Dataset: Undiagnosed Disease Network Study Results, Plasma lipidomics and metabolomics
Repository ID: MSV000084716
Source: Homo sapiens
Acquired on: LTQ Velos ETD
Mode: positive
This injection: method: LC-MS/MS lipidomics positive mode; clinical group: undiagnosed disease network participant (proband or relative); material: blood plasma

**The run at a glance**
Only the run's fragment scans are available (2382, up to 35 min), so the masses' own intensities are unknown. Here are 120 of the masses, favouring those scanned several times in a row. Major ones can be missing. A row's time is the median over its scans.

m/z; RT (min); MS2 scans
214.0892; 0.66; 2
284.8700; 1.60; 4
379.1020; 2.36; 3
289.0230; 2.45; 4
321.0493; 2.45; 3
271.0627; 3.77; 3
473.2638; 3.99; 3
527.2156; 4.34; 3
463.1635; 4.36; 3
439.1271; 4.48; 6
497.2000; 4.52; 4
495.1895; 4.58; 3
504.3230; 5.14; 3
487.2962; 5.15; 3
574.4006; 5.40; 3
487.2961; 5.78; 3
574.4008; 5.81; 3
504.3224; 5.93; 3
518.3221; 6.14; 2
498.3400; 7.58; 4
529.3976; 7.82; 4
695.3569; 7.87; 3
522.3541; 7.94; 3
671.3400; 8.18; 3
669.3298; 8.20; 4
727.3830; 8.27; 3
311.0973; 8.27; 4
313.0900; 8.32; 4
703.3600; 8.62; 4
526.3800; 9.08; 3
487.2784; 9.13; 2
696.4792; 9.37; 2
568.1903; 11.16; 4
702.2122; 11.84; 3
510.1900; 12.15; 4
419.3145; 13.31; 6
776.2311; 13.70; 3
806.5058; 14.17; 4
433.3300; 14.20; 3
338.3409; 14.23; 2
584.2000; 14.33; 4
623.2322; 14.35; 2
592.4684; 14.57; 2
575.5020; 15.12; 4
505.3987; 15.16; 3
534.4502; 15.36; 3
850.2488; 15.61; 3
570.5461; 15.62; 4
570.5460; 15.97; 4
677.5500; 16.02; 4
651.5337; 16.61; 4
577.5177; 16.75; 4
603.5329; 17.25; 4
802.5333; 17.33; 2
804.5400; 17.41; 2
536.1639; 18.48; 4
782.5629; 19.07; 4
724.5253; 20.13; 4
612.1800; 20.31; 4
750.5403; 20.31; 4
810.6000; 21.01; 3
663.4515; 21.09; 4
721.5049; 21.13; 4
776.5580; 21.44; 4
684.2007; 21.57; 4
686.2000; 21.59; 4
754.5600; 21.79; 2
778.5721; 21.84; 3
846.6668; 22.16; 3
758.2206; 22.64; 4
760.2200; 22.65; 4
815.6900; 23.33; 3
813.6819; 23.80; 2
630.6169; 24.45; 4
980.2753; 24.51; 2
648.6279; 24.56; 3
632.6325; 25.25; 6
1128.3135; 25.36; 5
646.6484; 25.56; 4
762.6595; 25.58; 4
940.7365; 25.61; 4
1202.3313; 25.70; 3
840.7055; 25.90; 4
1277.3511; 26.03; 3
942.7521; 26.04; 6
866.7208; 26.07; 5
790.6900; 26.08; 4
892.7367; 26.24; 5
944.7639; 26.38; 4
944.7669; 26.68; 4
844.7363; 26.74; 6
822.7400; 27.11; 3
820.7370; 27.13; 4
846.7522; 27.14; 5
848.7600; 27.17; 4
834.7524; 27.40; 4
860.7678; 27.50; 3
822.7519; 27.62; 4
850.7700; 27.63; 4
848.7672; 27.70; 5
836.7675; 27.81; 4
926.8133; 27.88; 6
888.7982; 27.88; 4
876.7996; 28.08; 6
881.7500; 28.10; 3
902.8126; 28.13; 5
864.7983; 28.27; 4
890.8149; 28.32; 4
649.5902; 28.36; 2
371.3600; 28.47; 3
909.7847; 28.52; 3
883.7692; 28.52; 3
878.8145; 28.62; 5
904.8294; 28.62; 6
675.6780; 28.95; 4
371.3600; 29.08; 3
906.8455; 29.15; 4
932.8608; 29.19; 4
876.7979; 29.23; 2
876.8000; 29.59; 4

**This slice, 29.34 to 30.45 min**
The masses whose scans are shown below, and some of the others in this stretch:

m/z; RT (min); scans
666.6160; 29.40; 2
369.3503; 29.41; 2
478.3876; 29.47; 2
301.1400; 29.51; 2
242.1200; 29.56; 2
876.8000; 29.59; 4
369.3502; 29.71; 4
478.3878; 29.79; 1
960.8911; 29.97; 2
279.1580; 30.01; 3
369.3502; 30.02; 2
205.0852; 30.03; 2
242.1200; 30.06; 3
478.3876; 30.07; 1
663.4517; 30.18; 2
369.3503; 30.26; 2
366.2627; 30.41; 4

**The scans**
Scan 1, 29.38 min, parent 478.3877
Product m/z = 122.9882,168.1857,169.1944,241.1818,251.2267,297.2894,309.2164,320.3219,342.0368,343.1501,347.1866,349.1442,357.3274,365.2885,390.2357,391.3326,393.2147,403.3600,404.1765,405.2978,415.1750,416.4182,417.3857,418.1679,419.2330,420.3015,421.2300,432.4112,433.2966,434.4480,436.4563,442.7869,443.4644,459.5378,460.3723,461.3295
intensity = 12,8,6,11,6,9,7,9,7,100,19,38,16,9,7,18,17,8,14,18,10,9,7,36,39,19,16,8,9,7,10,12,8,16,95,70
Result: Tentative composition C29H52NO4+. Much of the strong signal is not assigned to this ion.

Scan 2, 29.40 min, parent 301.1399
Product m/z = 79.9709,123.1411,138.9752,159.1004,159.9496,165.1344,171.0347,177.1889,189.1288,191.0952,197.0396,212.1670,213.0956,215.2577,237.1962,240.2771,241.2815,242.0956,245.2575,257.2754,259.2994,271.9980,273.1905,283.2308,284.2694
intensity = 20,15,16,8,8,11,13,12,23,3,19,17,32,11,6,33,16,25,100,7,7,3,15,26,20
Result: Tentative composition C16H22NaO4+. A better scan would help confirm this.

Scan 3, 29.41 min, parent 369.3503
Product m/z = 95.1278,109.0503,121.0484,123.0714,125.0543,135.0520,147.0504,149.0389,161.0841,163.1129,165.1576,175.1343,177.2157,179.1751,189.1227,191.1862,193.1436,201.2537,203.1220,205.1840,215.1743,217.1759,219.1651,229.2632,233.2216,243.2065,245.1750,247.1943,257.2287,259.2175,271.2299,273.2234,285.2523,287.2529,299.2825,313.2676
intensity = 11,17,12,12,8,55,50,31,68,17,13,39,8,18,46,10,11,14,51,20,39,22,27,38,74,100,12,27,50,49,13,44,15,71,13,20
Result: Tentative composition C27H45+. A better scan would help confirm this. Much of the strong signal is not assigned to this ion.

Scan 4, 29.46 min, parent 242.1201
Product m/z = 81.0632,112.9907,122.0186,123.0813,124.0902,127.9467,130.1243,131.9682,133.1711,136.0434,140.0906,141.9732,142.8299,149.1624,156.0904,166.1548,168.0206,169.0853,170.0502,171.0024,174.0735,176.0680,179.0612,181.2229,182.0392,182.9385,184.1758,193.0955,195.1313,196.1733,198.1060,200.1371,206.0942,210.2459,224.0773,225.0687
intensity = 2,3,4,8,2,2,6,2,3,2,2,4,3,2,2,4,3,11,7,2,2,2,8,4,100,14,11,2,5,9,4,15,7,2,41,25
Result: Tentative composition C12H20NO2S+. Much of the strong signal is not assigned to this ion.

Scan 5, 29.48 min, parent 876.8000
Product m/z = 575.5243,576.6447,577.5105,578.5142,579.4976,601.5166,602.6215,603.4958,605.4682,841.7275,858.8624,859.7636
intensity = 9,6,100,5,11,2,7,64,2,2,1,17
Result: Composition C55H106NO6+; not identified further. A better scan would help confirm this.

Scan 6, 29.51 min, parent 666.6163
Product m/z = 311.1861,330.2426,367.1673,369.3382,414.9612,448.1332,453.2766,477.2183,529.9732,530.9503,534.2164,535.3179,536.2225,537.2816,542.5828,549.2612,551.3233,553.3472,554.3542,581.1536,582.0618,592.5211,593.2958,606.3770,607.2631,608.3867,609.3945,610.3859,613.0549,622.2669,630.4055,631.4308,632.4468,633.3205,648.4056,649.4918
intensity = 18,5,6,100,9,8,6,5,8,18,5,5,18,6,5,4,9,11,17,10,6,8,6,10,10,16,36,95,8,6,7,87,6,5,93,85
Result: Tentative composition C45H80NO2+. A better scan would help confirm this. Much of the strong signal is not assigned to this ion.

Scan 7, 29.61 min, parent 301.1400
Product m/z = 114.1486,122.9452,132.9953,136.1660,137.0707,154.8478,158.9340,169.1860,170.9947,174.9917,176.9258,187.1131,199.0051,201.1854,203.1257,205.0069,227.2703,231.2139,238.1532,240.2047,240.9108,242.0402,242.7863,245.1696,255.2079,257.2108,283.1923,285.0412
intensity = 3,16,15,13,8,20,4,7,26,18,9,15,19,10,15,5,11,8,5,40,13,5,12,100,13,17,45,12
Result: Tentative composition C16H22NaO4+. A better scan would help confirm this.

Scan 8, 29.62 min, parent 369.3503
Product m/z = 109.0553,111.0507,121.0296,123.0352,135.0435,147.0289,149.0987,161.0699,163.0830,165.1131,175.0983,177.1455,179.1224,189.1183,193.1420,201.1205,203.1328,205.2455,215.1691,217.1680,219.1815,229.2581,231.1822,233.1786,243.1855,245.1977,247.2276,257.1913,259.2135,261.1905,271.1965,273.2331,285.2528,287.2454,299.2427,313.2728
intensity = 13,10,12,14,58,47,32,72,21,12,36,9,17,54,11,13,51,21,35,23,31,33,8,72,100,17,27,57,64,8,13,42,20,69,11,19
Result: Composition C27H45+; not identified further. A better scan would help confirm this. Much of the strong signal is not assigned to this ion.

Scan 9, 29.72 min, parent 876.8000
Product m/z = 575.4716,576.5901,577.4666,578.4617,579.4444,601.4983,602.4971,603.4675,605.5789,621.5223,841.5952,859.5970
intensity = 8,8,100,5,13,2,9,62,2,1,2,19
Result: Tentative composition C55H106NO6+. A better scan would help confirm this.

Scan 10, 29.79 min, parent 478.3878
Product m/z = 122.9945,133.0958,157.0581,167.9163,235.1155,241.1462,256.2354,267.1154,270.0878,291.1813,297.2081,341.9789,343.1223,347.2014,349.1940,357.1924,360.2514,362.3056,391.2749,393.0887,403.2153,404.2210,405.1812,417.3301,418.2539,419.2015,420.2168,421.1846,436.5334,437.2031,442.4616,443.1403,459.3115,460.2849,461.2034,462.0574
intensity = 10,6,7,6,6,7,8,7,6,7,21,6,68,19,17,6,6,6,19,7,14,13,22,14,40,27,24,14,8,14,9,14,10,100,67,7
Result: Tentative composition C29H52NO4+. Much of the strong signal is not assigned to this ion.

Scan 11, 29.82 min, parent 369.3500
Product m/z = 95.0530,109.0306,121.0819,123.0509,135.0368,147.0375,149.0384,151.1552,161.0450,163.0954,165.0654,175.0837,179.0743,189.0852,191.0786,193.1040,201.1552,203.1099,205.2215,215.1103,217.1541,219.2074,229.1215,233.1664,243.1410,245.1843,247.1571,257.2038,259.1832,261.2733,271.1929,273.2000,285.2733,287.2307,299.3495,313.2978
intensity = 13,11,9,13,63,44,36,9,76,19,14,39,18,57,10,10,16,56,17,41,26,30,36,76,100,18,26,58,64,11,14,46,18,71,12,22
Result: Composition C27H45+; not identified further. A better scan would help confirm this. Much of the strong signal is not assigned to this ion.

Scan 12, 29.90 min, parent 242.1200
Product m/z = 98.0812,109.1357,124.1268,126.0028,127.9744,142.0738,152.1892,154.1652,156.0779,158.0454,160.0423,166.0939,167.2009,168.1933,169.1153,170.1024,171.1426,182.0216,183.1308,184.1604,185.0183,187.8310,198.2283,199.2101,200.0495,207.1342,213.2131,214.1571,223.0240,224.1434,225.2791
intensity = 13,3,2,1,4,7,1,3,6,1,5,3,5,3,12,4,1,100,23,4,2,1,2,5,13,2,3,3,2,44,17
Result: Tentative composition C12H20NO2S+. A better scan would help confirm this. Much of the strong signal is not assigned to this ion.

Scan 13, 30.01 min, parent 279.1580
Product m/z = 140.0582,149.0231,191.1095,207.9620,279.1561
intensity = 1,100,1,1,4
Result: Likely formula C16H22O4 ([M+H]+, ion C16H23O4+). Class: Benzene and substituted derivatives.
Candidates for C16H22O4 [M+H]+, with the chance of each: Dibutyl phthalate, CCCCOC(=O)c1ccccc1C(=O)OCCCC 27% | Diisobutyl phthalate, CC(C)COC(=O)c1ccccc1C(=O)OCC(C)C 6% | Octyl hydrogen phthalate, CCCCCCCCOC(=O)c1ccccc1C(=O)O 6% | none of these 61%
Assigned peaks: 149.0231 C8H5O3+ | 279.1561 C16H23O4+ (precursor)

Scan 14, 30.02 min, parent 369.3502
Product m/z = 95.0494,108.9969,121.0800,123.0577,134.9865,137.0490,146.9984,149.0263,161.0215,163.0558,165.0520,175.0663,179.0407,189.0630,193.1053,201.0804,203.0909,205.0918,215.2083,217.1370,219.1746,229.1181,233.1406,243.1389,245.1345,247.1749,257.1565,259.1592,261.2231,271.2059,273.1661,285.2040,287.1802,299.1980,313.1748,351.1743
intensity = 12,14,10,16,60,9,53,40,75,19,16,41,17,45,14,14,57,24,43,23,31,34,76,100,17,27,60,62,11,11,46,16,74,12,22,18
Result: Composition C27H45+; not identified further. A better scan would help confirm this. Much of the strong signal is not assigned to this ion.

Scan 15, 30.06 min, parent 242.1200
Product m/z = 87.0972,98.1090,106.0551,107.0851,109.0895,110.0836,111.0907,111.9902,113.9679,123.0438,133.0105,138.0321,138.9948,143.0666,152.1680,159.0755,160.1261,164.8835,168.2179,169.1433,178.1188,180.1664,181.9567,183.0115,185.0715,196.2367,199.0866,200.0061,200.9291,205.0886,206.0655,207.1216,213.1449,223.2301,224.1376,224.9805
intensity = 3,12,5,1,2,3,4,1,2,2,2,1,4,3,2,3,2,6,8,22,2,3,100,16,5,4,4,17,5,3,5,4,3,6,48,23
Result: Tentative composition C12H20NO2S+. A better scan would help confirm this. Much of the strong signal is not assigned to this ion.

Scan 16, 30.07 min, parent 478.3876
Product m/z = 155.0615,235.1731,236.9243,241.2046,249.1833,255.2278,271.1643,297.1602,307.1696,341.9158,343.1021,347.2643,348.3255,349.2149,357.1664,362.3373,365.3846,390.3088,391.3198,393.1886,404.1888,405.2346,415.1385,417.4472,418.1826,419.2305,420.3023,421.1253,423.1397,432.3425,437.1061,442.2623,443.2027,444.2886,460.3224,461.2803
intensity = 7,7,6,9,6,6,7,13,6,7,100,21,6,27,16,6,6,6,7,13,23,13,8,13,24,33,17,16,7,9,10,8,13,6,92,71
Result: Tentative composition C29H52NO4+. Much of the strong signal is not assigned to this ion.

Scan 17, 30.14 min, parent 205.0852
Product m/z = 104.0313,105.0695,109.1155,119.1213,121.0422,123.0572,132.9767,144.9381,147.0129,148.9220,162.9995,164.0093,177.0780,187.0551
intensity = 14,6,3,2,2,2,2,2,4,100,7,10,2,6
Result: Tentative composition C12H13O3+. A better scan would help confirm this. Much of the strong signal is not assigned to this ion.

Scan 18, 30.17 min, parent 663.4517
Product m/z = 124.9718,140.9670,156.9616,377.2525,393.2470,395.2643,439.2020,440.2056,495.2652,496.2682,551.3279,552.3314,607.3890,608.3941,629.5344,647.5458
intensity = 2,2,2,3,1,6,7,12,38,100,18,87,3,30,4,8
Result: Likely Tris(2,4-di-tert-butylphenyl)phosphate, CC(C)(C)c1ccc(OP(=O)(Oc2ccc(C(C)(C)C)cc2C(C)(C)C)Oc2ccc(C(C)(C)C)cc2C(C)(C)C)c(C(C)(C)C)c1 (C42H63O4P, [M+H]+).

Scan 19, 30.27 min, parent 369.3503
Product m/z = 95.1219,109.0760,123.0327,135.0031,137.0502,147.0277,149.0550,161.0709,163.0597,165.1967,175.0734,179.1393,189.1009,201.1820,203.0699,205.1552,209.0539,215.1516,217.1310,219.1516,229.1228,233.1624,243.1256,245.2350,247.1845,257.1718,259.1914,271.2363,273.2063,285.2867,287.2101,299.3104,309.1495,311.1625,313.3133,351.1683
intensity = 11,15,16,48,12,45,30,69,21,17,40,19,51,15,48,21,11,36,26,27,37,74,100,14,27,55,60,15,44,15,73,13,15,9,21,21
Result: Composition C27H45+; not identified further. A better scan would help confirm this. Much of the strong signal is not assigned to this ion.

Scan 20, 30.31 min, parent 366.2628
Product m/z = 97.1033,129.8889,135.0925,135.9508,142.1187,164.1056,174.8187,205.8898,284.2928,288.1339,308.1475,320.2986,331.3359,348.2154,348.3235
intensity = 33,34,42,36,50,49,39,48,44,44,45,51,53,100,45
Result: Tentative composition C21H36NO4+. A better scan would help confirm this.

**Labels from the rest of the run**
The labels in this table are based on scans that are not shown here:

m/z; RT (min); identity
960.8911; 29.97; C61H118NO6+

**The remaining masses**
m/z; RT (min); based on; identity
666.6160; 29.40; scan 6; tentatively C45H80NO2+ (the spectrum may be mixed)
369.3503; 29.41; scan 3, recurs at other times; tentatively C27H45+ (the spectrum may be mixed) (perhaps background, or a peak's tail)
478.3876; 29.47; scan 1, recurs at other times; tentatively C29H52NO4+ (the spectrum may be mixed) (perhaps background, or a peak's tail)
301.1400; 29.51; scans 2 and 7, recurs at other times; tentatively C16H22NaO4+ (perhaps background, or a peak's tail)
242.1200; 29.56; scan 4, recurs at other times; tentatively C12H20NO2S+ (the spectrum may be mixed) (perhaps background, or a peak's tail)
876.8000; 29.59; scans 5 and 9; probably C55H106NO6+
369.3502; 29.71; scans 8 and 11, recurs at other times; probably C27H45+ (the spectrum may be mixed) (perhaps background, or a peak's tail)
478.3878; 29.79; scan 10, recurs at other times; tentatively C29H52NO4+ (the spectrum may be mixed) (perhaps background, or a peak's tail)
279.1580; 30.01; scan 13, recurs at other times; probably C16H22O4 [M+H]+ (perhaps background, or a peak's tail)
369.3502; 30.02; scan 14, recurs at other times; probably C27H45+ (the spectrum may be mixed) (perhaps background, or a peak's tail)
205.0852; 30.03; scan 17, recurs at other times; tentatively C12H13O3+ (the spectrum may be mixed) (perhaps background, or a peak's tail)
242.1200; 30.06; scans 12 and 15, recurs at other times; tentatively C12H20NO2S+ (the spectrum may be mixed) (perhaps background, or a peak's tail)
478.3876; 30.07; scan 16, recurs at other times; tentatively C29H52NO4+ (the spectrum may be mixed) (perhaps background, or a peak's tail)
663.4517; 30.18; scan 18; likely Tris(2,4-di-tert-butylphenyl)phosphate, C42H63O4P [M+H]+, usually a lab contaminant
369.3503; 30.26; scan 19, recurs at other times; probably C27H45+ (the spectrum may be mixed) (perhaps background, or a peak's tail)
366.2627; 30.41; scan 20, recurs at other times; tentatively C21H36NO4+ (perhaps background, or a peak's tail)